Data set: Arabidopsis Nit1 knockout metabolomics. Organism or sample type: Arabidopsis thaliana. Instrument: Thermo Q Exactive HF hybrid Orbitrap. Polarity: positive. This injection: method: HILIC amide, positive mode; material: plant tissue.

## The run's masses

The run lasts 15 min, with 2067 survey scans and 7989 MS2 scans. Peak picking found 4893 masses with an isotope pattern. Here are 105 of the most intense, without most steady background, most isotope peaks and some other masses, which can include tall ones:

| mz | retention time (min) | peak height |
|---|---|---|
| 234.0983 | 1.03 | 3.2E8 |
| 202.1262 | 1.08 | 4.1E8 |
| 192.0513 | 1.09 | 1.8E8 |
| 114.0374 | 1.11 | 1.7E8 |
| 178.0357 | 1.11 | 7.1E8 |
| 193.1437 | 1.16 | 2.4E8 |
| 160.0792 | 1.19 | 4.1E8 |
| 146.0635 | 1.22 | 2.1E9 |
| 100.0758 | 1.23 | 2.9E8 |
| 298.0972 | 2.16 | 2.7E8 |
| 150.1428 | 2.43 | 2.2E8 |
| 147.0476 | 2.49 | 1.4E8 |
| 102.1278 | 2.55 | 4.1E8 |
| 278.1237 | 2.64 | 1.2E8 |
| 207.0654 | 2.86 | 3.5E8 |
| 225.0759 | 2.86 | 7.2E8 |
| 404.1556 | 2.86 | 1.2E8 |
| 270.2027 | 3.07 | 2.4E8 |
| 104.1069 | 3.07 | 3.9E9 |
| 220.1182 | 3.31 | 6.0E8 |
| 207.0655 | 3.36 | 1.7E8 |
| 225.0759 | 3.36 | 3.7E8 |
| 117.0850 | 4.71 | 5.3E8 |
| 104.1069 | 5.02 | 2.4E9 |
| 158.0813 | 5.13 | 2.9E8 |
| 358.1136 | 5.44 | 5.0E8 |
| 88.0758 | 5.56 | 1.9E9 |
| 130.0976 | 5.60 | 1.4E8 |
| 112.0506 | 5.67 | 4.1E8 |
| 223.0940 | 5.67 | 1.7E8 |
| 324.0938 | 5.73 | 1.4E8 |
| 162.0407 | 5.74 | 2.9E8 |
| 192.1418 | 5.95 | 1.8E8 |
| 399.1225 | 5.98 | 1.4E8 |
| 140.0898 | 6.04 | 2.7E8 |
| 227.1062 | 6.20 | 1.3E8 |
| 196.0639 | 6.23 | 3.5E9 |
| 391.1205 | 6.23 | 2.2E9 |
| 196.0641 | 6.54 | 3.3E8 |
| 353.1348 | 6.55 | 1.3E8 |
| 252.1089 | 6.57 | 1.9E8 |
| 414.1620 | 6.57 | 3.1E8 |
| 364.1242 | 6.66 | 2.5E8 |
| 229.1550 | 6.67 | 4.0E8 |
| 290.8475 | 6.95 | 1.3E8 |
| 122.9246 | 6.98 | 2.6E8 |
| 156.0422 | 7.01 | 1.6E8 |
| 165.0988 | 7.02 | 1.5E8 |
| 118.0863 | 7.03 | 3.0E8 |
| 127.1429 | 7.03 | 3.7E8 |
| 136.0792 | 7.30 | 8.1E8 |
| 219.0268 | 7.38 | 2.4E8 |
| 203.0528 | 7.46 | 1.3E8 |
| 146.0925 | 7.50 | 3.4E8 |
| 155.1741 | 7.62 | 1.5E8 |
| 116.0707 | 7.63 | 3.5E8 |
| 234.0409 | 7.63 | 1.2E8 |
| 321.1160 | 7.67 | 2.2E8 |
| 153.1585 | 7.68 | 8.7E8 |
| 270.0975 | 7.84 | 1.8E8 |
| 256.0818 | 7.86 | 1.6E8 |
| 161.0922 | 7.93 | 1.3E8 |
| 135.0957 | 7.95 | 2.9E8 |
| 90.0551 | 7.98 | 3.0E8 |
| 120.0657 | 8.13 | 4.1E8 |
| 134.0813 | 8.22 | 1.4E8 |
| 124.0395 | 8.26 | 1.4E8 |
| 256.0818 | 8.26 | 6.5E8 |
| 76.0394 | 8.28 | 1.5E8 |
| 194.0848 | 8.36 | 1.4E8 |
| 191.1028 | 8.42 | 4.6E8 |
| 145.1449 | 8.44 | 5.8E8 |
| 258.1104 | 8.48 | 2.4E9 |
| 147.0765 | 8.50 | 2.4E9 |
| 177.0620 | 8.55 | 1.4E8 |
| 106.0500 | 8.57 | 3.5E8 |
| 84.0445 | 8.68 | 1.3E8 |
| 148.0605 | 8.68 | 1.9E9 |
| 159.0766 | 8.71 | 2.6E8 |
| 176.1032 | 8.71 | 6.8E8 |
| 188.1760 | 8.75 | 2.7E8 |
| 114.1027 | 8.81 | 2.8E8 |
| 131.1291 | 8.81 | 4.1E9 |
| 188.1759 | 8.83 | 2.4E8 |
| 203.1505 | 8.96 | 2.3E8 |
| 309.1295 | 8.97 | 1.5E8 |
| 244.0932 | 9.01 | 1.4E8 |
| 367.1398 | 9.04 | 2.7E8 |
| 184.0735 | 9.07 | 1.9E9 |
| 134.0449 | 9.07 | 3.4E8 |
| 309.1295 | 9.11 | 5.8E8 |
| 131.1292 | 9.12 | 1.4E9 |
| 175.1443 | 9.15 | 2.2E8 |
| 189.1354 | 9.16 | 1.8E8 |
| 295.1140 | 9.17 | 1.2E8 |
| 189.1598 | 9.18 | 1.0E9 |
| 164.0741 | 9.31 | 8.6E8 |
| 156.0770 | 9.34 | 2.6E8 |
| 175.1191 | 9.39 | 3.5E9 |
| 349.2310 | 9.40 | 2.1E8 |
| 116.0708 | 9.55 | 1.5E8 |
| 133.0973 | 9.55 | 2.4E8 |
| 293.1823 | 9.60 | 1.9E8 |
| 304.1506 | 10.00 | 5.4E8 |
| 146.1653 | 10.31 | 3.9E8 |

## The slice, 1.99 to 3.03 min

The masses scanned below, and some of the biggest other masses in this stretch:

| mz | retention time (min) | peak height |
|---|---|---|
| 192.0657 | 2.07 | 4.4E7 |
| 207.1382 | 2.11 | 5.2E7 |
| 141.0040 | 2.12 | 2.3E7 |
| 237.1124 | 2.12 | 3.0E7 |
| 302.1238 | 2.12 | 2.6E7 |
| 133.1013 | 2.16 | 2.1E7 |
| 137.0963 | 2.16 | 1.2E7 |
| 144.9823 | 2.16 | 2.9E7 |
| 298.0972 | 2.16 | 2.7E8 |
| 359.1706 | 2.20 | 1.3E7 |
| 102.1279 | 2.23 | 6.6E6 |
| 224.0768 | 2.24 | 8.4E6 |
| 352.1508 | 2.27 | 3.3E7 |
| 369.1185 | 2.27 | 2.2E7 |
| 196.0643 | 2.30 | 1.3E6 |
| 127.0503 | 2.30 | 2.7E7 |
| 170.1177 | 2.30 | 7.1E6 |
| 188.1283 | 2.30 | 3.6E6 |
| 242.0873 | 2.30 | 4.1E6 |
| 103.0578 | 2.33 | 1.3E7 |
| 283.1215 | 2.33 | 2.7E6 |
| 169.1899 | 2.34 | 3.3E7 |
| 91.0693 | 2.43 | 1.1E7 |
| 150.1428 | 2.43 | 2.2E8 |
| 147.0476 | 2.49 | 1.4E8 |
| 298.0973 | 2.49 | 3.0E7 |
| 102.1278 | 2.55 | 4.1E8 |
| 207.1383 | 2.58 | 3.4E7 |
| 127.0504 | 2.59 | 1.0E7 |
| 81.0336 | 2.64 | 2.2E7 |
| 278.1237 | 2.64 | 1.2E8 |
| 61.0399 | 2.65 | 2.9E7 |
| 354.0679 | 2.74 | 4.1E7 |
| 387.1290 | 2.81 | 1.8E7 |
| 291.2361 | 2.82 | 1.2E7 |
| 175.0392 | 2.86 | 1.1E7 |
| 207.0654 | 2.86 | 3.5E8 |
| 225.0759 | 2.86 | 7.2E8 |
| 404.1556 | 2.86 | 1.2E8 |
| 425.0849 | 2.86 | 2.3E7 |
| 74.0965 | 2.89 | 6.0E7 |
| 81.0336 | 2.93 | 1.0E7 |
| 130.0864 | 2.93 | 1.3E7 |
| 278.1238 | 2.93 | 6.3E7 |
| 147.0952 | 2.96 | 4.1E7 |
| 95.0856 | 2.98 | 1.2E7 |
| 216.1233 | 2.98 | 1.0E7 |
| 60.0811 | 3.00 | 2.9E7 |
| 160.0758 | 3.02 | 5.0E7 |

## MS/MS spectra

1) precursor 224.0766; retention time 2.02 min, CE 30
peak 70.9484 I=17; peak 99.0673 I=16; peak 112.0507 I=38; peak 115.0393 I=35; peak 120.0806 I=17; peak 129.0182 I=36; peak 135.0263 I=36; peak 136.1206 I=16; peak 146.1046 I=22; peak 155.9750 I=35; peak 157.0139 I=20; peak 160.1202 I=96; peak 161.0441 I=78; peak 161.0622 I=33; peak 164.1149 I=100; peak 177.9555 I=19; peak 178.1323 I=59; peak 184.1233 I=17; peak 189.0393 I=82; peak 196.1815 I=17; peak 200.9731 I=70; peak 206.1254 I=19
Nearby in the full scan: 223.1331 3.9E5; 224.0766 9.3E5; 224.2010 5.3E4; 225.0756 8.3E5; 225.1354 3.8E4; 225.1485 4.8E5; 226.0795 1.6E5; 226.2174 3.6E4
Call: C7H14NO7+; most likely C7H10O7 as [M+NH4]+. No structure assigned.

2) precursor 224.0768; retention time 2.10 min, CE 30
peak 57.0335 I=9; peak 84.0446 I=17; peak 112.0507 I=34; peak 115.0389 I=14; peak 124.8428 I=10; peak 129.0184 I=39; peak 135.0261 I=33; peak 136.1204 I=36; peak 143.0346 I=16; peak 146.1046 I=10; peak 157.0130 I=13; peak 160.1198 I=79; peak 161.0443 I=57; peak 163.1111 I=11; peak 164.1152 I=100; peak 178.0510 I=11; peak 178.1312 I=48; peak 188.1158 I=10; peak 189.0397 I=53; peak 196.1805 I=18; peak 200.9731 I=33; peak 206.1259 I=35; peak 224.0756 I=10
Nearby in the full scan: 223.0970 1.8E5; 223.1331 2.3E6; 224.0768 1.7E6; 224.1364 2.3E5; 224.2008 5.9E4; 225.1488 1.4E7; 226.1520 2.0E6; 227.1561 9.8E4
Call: C7H14NO7+; most likely C7H10O7 as [M+NH4]+. No structure assigned.

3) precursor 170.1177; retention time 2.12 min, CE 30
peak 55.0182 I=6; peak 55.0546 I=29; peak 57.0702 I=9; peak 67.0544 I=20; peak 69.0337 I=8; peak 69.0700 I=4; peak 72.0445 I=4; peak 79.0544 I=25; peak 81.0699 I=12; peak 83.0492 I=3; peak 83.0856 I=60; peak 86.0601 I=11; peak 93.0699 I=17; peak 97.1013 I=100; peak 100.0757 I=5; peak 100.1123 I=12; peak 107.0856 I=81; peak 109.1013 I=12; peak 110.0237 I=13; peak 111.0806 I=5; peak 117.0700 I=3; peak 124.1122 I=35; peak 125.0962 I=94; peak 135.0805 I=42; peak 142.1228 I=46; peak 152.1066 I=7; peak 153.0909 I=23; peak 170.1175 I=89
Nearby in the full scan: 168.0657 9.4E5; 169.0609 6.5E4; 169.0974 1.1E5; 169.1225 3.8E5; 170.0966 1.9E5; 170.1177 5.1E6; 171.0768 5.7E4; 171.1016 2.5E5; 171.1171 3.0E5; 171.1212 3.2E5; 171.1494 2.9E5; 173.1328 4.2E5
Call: The ion is C9H16NO2+.
Peaks:
- m/z 170.1175 C9H16NO2+ (precursor)
- m/z 153.0909 C9H13O2+ loss of NH3
- m/z 152.1066 C9H14NO+ loss of H2O
- m/z 142.1228 C8H16NO+ loss of CO
- m/z 135.0805 C9H11O+ loss of H2O + NH3
- m/z 125.0962 C8H13O+ loss of CH3NO
- m/z 124.1122 C8H14N+ loss of CH2O2
- m/z 111.0806 C7H11O+ loss of C2H5NO
- m/z 109.1013 C8H13+ loss of CH3NO2
- m/z 107.0856 C8H11+ loss of CH5NO2
- m/z 100.1123 C6H14N+ loss of C3H2O2
- m/z 100.0757 C5H10NO+ loss of C4H6O
- m/z 97.1013 C7H13+ loss of C2H3NO2
- m/z 93.0699 C7H9+ loss of C2H7NO2
- m/z 86.0601 C4H8NO+ loss of C5H8O
- m/z 83.0856 C6H11+ loss of C3H5NO2
- m/z 81.0699 C6H9+ loss of C3H7NO2
- m/z 79.0544 C6H7+ loss of C3H9NO2
- m/z 69.0700 C5H9+
- m/z 69.0337 C4H5O+
- m/z 67.0544 C5H7+
- m/z 57.0702 C4H9+
- m/z 55.0546 C4H7+
- m/z 55.0182 C3H3O+

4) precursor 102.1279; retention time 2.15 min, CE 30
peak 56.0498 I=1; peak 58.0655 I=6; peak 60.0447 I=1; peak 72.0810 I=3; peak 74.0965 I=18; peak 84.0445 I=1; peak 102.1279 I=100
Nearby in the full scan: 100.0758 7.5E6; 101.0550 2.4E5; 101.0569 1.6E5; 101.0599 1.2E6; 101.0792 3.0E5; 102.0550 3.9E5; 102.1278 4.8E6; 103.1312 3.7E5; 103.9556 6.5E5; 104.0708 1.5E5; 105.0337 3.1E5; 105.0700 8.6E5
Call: C6H16N+; most likely C6H15N as [M+H]+. No structure assigned.
Possible structures for C6H15N [M+H]+ (probability):
- Triethylamine, CCN(CC)CC: 0.45
- other: 0.55
Peaks:
- m/z 102.1279 C6H16N+ (precursor)
- m/z 74.0965 C4H12N+ loss of C2H4
- m/z 72.0810 C4H10N+ loss of C2H6
- m/z 58.0655 C3H8N+ loss of C3H8

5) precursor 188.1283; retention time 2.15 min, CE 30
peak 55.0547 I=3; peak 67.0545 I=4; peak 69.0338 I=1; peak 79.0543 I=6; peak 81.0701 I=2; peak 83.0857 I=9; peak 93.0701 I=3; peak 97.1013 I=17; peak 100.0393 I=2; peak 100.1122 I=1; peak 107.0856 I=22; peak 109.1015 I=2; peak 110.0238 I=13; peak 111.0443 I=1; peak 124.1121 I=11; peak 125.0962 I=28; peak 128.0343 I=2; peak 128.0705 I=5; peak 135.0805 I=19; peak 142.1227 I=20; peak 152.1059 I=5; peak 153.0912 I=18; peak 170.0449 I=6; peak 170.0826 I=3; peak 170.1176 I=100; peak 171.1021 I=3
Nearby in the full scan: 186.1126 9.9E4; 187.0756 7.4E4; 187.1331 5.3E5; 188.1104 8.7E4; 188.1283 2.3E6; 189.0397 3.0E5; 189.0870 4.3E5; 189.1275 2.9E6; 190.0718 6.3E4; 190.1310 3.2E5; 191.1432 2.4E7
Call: C9H18NO3+; most likely C9H17NO3 as [M+H]+. No structure assigned.
Possible structures for C9H17NO3 [M+H]+ (probability):
- 9-amino-9-oxononanoic acid, NC(=O)CCCCCCCC(=O)O: 0.35
- 8-amino-7-oxononanoic acid, CC(N)C(=O)CCCCCC(=O)O: 0.07
- 8-amino-2-methyl-8-oxooctanoic acid, CC(CCCCCC(N)=O)C(=O)O: 0.05
- other: 0.53
Peaks:
- m/z 170.1176 C9H16NO2+ loss of H2O
- m/z 153.0912 C9H13O2+ loss of H2O + NH3
- m/z 142.1227 C8H16NO+ loss of CH2O2
- m/z 135.0805 C9H11O+ loss of 2 H2O + NH3
- m/z 128.0705 C6H10NO2+ loss of C3H8O
- m/z 125.0962 C8H13O+ loss of CH5NO2
- m/z 124.1121 C8H14N+ loss of CH2O2 + H2O
- m/z 107.0856 C8H11+
- m/z 97.1013 C7H13+ loss of C2H5NO3
- m/z 83.0857 C6H11+
- m/z 79.0543 C6H7+
- m/z 67.0545 C5H7+

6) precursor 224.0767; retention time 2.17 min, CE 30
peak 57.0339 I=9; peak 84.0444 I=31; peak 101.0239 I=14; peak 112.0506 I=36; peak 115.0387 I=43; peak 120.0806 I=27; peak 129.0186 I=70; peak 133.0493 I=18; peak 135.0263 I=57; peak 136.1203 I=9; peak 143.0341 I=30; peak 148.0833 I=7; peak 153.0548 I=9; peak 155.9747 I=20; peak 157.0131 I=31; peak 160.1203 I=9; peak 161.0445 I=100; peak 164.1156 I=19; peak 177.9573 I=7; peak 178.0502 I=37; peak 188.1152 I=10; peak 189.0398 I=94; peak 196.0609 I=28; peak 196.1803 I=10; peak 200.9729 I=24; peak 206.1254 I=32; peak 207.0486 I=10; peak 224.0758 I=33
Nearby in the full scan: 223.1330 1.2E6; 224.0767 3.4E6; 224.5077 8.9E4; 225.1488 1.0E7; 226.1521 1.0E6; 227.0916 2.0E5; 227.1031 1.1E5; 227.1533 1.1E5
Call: The ion is C7H14NO7+.
Peaks:
- m/z 224.0758 C7H14NO7+ (precursor)
- m/z 189.0398 C7H9O6+ loss of H2O + NH3
- m/z 161.0445 C6H9O5+ loss of CH5NO2
- m/z 157.0131 C6H5O5+
- m/z 143.0341 C6H7O4+
- m/z 133.0493 C5H9O4+ loss of C2H5NO3
- m/z 129.0186 C5H5O4+
- m/z 115.0387 C5H7O3+
- m/z 101.0239 C4H5O3+
- m/z 57.0339 C3H5O+

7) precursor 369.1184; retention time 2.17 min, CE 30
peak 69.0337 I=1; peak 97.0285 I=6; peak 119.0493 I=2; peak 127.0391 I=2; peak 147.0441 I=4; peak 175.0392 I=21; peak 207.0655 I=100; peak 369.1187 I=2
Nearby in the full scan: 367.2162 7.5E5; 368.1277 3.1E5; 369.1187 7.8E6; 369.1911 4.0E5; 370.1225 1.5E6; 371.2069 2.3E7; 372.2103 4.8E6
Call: The ion is C17H21O9+.
Peaks:
- m/z 369.1187 C17H21O9+ (precursor)
- m/z 207.0655 C11H11O4+
- m/z 175.0392 C10H7O3+
- m/z 97.0285 C5H5O2+

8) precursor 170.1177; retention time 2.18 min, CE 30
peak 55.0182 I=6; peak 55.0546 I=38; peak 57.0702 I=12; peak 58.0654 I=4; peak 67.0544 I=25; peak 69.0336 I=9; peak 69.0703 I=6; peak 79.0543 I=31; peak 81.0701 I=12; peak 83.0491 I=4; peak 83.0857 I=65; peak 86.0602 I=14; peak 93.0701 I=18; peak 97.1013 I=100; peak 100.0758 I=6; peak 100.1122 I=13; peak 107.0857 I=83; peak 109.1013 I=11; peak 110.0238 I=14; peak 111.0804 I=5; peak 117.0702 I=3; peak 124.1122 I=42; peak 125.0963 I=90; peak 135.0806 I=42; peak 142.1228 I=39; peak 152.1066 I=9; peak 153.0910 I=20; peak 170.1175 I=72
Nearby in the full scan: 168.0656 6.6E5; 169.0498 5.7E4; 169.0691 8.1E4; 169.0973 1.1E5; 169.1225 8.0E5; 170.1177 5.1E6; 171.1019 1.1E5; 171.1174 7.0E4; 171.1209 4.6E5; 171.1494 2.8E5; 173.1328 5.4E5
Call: The ion is C9H16NO2+.
Peaks:
- m/z 170.1175 C9H16NO2+ (precursor)
- m/z 153.0910 C9H13O2+ loss of NH3
- m/z 152.1066 C9H14NO+ loss of H2O
- m/z 142.1228 C8H16NO+ loss of CO
- m/z 135.0806 C9H11O+ loss of H2O + NH3
- m/z 125.0963 C8H13O+ loss of CH3NO
- m/z 124.1122 C8H14N+ loss of CH2O2
- m/z 111.0804 C7H11O+ loss of C2H5NO
- m/z 109.1013 C8H13+ loss of CH3NO2
- m/z 107.0857 C8H11+ loss of CH5NO2
- m/z 100.1122 C6H14N+ loss of C3H2O2
- m/z 100.0758 C5H10NO+ loss of C4H6O
- m/z 97.1013 C7H13+ loss of C2H3NO2
- m/z 93.0701 C7H9+ loss of C2H7NO2
- m/z 86.0602 C4H8NO+ loss of C5H8O
- m/z 83.0857 C6H11+ loss of C3H5NO2
- m/z 81.0701 C6H9+ loss of C3H7NO2
- m/z 79.0543 C6H7+ loss of C3H9NO2
- m/z 69.0703 C5H9+
- m/z 69.0336 C4H5O+
- m/z 67.0544 C5H7+
- m/z 58.0654 C3H8N+
- m/z 57.0702 C4H9+
- m/z 55.0546 C4H7+
- m/z 55.0182 C3H3O+

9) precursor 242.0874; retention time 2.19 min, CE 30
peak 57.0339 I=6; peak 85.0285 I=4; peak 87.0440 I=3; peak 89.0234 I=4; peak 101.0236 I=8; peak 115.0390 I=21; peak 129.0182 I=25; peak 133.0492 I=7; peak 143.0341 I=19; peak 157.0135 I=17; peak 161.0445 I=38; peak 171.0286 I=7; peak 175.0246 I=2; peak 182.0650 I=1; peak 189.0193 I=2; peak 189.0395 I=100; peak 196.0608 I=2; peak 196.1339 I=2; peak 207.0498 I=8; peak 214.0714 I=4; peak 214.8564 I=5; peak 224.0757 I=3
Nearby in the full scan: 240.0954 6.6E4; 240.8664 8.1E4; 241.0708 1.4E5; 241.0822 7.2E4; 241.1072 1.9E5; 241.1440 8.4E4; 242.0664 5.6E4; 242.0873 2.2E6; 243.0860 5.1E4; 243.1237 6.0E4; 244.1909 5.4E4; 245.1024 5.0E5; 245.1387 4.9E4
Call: C7H16NO8+; most likely C7H12O8 as [M+NH4]+. No structure assigned.
Possible structures for C7H12O8 [M+NH4]+ (probability):
- 2,3,5-trihydroxy-4-methoxyhexanedioic acid, COC(C(O)C(=O)O)C(O)C(O)C(=O)O: 0.07
- 3,4,5,6-tetrahydroxy-4-methoxyoxane-2-carboxylic acid, COC1(O)C(O)C(O)OC(C(=O)O)C1O: 0.04
- 3,4,5,6-tetrahydroxy-3-methoxyoxane-2-carboxylic acid, COC1(O)C(C(=O)O)OC(O)C(O)C1O: 0.04
- 2,3,4-trihydroxy-5-methoxyhexanedioic acid, COC(C(=O)O)C(O)C(O)C(O)C(=O)O (in silico): 0.03
- other: 0.82
Peaks:
- m/z 207.0498 C7H11O7+ loss of H2O + NH3
- m/z 189.0395 C7H9O6+ loss of 2 H2O + NH3
- m/z 171.0286 C7H7O5+
- m/z 161.0445 C6H9O5+
- m/z 157.0135 C6H5O5+
- m/z 143.0341 C6H7O4+
- m/z 133.0492 C5H9O4+
- m/z 129.0182 C5H5O4+
- m/z 115.0390 C5H7O3+
- m/z 101.0236 C4H5O3+
- m/z 85.0285 C4H5O2+
- m/z 57.0339 C3H5O+

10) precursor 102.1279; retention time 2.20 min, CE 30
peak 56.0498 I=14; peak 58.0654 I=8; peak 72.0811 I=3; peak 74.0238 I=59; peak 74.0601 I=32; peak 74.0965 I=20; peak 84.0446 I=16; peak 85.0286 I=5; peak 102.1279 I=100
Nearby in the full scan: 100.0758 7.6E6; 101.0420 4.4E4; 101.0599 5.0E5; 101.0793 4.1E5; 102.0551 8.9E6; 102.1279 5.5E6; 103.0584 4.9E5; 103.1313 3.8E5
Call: C6H16N+; most likely C6H15N as [M+H]+. No structure assigned. The spectrum may be mixed.

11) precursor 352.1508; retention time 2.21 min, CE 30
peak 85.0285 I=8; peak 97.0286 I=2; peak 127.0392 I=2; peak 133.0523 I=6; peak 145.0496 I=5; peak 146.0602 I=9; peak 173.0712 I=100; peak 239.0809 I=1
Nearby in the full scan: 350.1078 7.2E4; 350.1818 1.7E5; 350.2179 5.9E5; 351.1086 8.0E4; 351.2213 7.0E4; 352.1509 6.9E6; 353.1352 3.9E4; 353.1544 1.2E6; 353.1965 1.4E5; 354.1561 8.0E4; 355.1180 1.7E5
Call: C16H22N3O6+; most likely C16H18N2O6 as [M+NH4]+. No structure assigned.
Possible structures for C16H18N2O6 [M+NH4]+ (probability):
- Cappariloside A, N#CCc1c[nH]c2cccc(OC3OC(CO)C(O)C(O)C3O)c12: 0.23
- N#CCc1c[nH]c2cc(OC3OC(CO)C(O)C(O)C3O)ccc12: 0.08
- other: 0.69
Peaks:
- m/z 173.0712 C10H9N2O+
- m/z 146.0602 C9H8NO+
- m/z 145.0496 C6H9O4+
- m/z 85.0285 C4H5O2+

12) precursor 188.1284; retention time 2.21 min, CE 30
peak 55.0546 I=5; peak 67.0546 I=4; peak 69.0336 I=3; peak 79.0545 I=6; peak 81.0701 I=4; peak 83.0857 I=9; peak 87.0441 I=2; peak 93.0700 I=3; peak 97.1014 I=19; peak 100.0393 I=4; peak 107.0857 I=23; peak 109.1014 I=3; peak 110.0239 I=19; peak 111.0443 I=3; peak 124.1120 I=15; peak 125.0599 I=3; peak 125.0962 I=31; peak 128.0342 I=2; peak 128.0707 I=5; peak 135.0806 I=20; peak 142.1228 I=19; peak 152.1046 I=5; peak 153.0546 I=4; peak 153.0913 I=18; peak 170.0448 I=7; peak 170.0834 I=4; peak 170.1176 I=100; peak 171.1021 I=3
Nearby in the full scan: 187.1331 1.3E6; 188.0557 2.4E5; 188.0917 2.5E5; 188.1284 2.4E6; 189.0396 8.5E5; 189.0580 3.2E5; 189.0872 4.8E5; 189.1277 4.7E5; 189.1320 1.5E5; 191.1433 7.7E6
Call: C9H18NO3+; most likely C9H17NO3 as [M+H]+. No structure assigned.
Possible structures for C9H17NO3 [M+H]+ (probability):
- 9-amino-9-oxononanoic acid, NC(=O)CCCCCCCC(=O)O: 0.35
- 8-amino-7-oxononanoic acid, CC(N)C(=O)CCCCCC(=O)O: 0.07
- 8-amino-2-methyl-8-oxooctanoic acid, CC(CCCCCC(N)=O)C(=O)O: 0.05
- other: 0.53
Peaks:
- m/z 170.1176 C9H16NO2+ loss of H2O
- m/z 153.0913 C9H13O2+ loss of H2O + NH3
- m/z 142.1228 C8H16NO+ loss of CH2O2
- m/z 135.0806 C9H11O+ loss of 2 H2O + NH3
- m/z 128.0707 C6H10NO2+ loss of C3H8O
- m/z 125.0962 C8H13O+ loss of CH5NO2
- m/z 124.1120 C8H14N+ loss of CH2O2 + H2O
- m/z 107.0857 C8H11+
- m/z 97.1014 C7H13+ loss of C2H5NO3
- m/z 83.0857 C6H11+
- m/z 79.0545 C6H7+
- m/z 67.0546 C5H7+
- m/z 55.0546 C4H7+

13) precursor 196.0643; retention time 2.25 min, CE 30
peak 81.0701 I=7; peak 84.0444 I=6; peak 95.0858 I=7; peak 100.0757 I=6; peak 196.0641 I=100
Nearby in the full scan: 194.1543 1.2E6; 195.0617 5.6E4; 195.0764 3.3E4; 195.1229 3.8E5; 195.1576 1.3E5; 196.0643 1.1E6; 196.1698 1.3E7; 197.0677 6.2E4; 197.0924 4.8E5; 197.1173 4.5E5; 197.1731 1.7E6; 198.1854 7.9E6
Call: Ion formula probably C6H14NO4S+. The spectrum may be mixed.
Peaks:
- m/z 196.0641 C6H14NO4S+ (precursor)
- m/z 100.0757 C5H10NO+ loss of CH4O3S
- m/z 84.0444 C4H6NO+
- m/z 81.0701 C6H9+

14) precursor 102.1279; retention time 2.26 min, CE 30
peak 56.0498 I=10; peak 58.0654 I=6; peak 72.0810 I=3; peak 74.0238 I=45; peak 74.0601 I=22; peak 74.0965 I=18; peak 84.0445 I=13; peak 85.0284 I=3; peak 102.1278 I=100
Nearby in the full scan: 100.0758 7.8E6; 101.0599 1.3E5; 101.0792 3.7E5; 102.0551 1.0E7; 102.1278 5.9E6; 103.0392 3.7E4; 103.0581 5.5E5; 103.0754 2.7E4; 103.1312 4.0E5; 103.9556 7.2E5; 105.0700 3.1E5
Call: C6H16N+; most likely C6H15N as [M+H]+. No structure assigned. The spectrum may be mixed.

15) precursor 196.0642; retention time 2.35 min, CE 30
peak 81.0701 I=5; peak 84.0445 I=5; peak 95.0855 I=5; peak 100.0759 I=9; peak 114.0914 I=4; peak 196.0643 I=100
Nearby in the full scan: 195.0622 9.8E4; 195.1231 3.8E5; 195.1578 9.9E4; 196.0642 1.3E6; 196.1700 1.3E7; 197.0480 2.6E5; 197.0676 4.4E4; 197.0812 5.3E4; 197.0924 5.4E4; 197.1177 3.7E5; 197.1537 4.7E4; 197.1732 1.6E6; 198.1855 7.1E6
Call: Likely MES, O=S(=O)(O)CCN1CCOCC1 (C6H13NO4S, [M+H]+). The spectrum may be mixed.
Possible structures for C6H13NO4S [M+H]+ (probability):
- MES, O=S(=O)(O)CCN1CCOCC1: 0.74
- other: 0.26
Peaks:
- m/z 196.0643 C6H14NO4S+ (precursor)
- m/z 114.0914 C6H12NO+ from *CCN1CCOCC1
- m/z 100.0759 C5H10NO+ methylene-morpholinium
- m/z 84.0445 C4H6NO+
- m/z 81.0701 C6H9+

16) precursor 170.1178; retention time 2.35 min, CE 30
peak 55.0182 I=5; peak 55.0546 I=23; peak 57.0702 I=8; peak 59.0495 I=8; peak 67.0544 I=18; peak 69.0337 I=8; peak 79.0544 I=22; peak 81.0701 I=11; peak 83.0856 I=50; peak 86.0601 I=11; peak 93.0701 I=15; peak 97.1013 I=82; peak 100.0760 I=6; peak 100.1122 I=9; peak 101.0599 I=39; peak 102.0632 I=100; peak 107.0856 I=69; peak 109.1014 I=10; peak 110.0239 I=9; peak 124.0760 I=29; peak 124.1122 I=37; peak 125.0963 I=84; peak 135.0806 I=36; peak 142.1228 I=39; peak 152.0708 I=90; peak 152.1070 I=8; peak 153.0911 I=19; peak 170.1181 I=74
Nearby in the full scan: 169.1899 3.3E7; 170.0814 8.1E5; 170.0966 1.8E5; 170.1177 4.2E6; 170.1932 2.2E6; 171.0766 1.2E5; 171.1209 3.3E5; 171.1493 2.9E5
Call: The ion is C9H16NO2+.
Peaks:
- m/z 170.1181 C9H16NO2+ (precursor)
- m/z 153.0911 C9H13O2+ loss of NH3
- m/z 152.1070 C9H14NO+ loss of H2O
- m/z 142.1228 C8H16NO+ loss of CO
- m/z 135.0806 C9H11O+ loss of H2O + NH3
- m/z 125.0963 C8H13O+ loss of CH3NO
- m/z 124.1122 C8H14N+ loss of CH2O2
- m/z 124.0760 C7H10NO+ loss of C2H6O
- m/z 109.1014 C8H13+ loss of CH3NO2
- m/z 107.0856 C8H11+ loss of CH5NO2
- m/z 101.0599 C5H9O2+ loss of C4H7N
- m/z 100.1122 C6H14N+ loss of C3H2O2
- m/z 100.0760 C5H10NO+ loss of C4H6O
- m/z 97.1013 C7H13+ loss of C2H3NO2
- m/z 93.0701 C7H9+ loss of C2H7NO2
- m/z 86.0601 C4H8NO+ loss of C5H8O
- m/z 83.0856 C6H11+ loss of C3H5NO2
- m/z 81.0701 C6H9+ loss of C3H7NO2
- m/z 79.0544 C6H7+ loss of C3H9NO2
- m/z 69.0337 C4H5O+
- m/z 67.0544 C5H7+
- m/z 59.0495 C3H7O+
- m/z 57.0702 C4H9+
- m/z 55.0546 C4H7+
- m/z 55.0182 C3H3O+

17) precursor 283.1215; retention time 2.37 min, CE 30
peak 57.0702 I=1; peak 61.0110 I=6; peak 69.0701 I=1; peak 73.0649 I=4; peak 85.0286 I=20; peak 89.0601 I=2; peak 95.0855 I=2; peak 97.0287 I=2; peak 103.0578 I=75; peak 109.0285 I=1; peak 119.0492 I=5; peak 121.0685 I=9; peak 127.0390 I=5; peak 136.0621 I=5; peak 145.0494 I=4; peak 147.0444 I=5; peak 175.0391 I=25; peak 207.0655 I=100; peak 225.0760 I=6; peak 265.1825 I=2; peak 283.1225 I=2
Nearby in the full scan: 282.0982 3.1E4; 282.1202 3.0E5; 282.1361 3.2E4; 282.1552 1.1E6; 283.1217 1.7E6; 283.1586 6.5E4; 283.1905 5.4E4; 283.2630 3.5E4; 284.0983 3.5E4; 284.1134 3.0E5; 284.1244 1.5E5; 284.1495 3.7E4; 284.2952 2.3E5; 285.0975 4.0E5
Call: C11H23O6S+; most likely C11H22O6S as [M+H]+. No structure assigned. Some main peaks are unassigned, so the spectrum may be mixed.

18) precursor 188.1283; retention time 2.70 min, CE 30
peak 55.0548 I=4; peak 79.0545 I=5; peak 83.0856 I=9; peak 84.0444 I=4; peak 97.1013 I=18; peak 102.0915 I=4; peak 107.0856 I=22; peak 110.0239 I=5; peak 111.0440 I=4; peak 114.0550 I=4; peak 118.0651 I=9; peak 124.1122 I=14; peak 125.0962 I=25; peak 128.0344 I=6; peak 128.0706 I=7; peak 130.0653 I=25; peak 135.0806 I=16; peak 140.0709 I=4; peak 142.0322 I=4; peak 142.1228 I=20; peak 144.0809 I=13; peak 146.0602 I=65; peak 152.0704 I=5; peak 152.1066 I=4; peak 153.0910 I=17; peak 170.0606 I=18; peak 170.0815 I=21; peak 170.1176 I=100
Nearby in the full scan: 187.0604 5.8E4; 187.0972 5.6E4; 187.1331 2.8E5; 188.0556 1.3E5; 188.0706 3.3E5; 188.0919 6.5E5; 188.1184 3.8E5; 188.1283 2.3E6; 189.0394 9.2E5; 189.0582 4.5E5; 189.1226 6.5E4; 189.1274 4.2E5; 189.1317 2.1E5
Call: Precursor loses H2O to 170.1176, H2O + NH3 to 153.0910, CH2O2 to 142.1228, CH2O2 + H2O to 124.1122. Low-mass fragments fit 170.1176 C9H16NO2+, 142.1228 C8H16NO+, 128.0706 C6H10NO2+, 125.0962 C8H13O+, 124.1122 C8H14N+, 97.1013 C7H13+, 83.0856 C6H11+.

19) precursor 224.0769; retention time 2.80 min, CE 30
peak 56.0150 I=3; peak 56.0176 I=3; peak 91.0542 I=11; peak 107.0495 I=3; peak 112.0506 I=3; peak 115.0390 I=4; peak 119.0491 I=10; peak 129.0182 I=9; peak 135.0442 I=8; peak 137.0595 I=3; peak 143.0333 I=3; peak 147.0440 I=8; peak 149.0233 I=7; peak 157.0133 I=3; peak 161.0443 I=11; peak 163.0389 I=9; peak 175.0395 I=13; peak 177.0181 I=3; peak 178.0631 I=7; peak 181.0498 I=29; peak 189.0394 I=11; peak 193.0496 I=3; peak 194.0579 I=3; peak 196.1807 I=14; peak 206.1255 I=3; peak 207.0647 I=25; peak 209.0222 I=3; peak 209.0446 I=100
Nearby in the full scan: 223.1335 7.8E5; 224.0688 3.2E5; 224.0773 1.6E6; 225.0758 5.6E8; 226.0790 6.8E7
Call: Precursor loses H2O + NH3 to 189.0394. Low-mass fragments fit 161.0443 C6H9O5+.

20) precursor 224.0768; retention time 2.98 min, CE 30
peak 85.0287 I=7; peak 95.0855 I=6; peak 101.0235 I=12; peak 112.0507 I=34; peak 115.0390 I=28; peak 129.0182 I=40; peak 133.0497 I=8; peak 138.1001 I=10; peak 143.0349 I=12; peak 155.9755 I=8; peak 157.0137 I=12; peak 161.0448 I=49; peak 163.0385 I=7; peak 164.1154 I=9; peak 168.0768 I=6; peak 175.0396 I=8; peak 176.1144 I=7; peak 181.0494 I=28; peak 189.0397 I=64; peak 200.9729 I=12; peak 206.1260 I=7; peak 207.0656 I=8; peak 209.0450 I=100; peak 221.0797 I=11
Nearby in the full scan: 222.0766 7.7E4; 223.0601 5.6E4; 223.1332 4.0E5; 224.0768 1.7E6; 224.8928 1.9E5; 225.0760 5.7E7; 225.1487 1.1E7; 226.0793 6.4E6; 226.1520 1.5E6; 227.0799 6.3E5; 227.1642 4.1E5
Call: Precursor loses H2O + NH3 to 189.0397. Low-mass fragments fit 168.0768 C7H10N3O2+, 161.0448 C6H9O5+, 133.0497 C5H9O4+, 115.0390 C5H7O3+, 112.0507 C4H6N3O+, 101.0235 C4H5O3+, 85.0287 C4H5O2+.

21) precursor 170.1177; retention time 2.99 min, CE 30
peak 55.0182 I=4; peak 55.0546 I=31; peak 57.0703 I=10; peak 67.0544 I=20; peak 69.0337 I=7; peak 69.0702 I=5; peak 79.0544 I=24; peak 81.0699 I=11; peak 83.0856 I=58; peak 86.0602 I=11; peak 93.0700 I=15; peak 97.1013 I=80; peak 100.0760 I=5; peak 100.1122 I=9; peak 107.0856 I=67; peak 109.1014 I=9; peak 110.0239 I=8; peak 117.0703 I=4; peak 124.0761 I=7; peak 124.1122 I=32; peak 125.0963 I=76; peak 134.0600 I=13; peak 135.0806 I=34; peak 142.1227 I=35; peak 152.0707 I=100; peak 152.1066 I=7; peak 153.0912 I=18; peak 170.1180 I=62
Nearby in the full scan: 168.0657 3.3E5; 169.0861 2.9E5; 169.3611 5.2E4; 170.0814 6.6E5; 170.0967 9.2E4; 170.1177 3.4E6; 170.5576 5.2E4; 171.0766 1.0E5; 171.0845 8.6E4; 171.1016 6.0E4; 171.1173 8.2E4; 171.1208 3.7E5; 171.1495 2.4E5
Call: The ion is C9H16NO2+.
Peaks:
- m/z 170.1180 C9H16NO2+ (precursor)
- m/z 153.0912 C9H13O2+ loss of NH3
- m/z 152.1066 C9H14NO+ loss of H2O
- m/z 142.1227 C8H16NO+ loss of CO
- m/z 135.0806 C9H11O+ loss of H2O + NH3
- m/z 125.0963 C8H13O+ loss of CH3NO
- m/z 124.1122 C8H14N+ loss of CH2O2
- m/z 124.0761 C7H10NO+ loss of C2H6O
- m/z 117.0703 C9H9+ loss of 2 H2O + NH3
- m/z 109.1014 C8H13+ loss of CH3NO2
- m/z 107.0856 C8H11+ loss of CH5NO2
- m/z 100.1122 C6H14N+ loss of C3H2O2
- m/z 100.0760 C5H10NO+ loss of C4H6O
- m/z 97.1013 C7H13+ loss of C2H3NO2
- m/z 93.0700 C7H9+ loss of C2H7NO2
- m/z 86.0602 C4H8NO+ loss of C5H8O
- m/z 83.0856 C6H11+ loss of C3H5NO2
- m/z 81.0699 C6H9+ loss of C3H7NO2
- m/z 79.0544 C6H7+ loss of C3H9NO2
- m/z 69.0702 C5H9+
- m/z 69.0337 C4H5O+
- m/z 67.0544 C5H7+
- m/z 57.0703 C4H9+
- m/z 55.0546 C4H7+
- m/z 55.0182 C3H3O+

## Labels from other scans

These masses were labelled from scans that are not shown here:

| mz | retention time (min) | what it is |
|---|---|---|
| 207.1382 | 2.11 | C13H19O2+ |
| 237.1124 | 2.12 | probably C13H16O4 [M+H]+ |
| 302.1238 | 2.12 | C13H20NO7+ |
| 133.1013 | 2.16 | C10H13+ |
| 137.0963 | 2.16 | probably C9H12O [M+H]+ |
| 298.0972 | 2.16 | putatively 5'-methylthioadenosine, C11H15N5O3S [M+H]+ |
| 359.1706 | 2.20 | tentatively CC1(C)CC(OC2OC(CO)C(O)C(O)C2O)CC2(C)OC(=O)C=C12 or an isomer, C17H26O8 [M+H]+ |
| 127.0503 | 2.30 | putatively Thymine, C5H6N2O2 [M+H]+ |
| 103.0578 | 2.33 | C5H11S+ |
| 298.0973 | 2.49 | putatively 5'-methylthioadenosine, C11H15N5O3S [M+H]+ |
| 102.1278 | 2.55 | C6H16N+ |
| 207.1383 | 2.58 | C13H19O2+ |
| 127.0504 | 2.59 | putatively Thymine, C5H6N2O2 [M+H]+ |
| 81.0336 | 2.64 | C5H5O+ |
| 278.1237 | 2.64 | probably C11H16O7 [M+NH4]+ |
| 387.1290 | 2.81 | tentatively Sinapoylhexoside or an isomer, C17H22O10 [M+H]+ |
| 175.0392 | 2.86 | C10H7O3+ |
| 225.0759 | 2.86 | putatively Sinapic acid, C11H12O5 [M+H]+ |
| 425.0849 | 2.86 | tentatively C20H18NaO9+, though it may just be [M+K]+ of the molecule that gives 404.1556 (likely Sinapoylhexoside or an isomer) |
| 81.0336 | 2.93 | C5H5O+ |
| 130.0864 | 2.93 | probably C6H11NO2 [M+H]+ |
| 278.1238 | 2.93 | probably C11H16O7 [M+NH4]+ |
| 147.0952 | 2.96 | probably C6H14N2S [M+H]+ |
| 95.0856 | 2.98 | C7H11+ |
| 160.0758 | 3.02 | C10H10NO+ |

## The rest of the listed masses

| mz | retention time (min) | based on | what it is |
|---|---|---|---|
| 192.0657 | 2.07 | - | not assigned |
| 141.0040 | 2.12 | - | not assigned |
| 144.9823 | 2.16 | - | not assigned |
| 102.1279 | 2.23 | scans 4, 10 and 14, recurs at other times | probably C6H15N [M+H]+ (perhaps background, or a peak's tail) |
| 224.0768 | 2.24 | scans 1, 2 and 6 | probably C7H10O7 [M+NH4]+ |
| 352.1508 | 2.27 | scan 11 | probably C16H18N2O6 [M+NH4]+ |
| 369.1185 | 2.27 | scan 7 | C17H21O9+ |
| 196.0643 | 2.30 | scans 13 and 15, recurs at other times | likely MES, C6H13NO4S [M+H]+ (the spectrum may be mixed), usually a lab contaminant (perhaps background, or a peak's tail) |
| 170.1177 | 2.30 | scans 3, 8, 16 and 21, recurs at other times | C9H16NO2+ (perhaps background, or a peak's tail) |
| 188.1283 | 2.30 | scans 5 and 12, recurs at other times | probably C9H17NO3 [M+H]+ (perhaps background, or a peak's tail) |
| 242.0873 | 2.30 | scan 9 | probably C7H12O8 [M+NH4]+ |
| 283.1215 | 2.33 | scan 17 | probably C11H22O6S [M+H]+ (the spectrum may be mixed) |
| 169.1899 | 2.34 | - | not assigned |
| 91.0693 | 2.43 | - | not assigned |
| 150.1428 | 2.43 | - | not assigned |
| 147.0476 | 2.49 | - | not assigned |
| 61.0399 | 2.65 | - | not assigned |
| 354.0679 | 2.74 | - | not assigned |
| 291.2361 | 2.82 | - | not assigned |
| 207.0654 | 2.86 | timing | probably [M+H-H2O]+ of the molecule that gives 225.0759 (putatively Sinapic acid) |
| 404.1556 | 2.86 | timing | probably [M+NH4]+ of the molecule that gives 387.1290 (tentatively Sinapoylhexoside or an isomer) |
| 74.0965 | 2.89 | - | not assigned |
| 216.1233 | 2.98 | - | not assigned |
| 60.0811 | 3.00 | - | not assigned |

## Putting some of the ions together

- At 2.81 min, 2 masses probably come from one molecule, tentatively Sinapoylhexoside or an isomer (C17H22O10): 387.1290 [M+H]+ and 404.1556 [M+NH4]+.
- At 2.86 min, 2 masses probably come from one molecule, putatively Sinapic acid (C11H12O5): 225.0759 [M+H]+ and 207.0654 [M+H-H2O]+.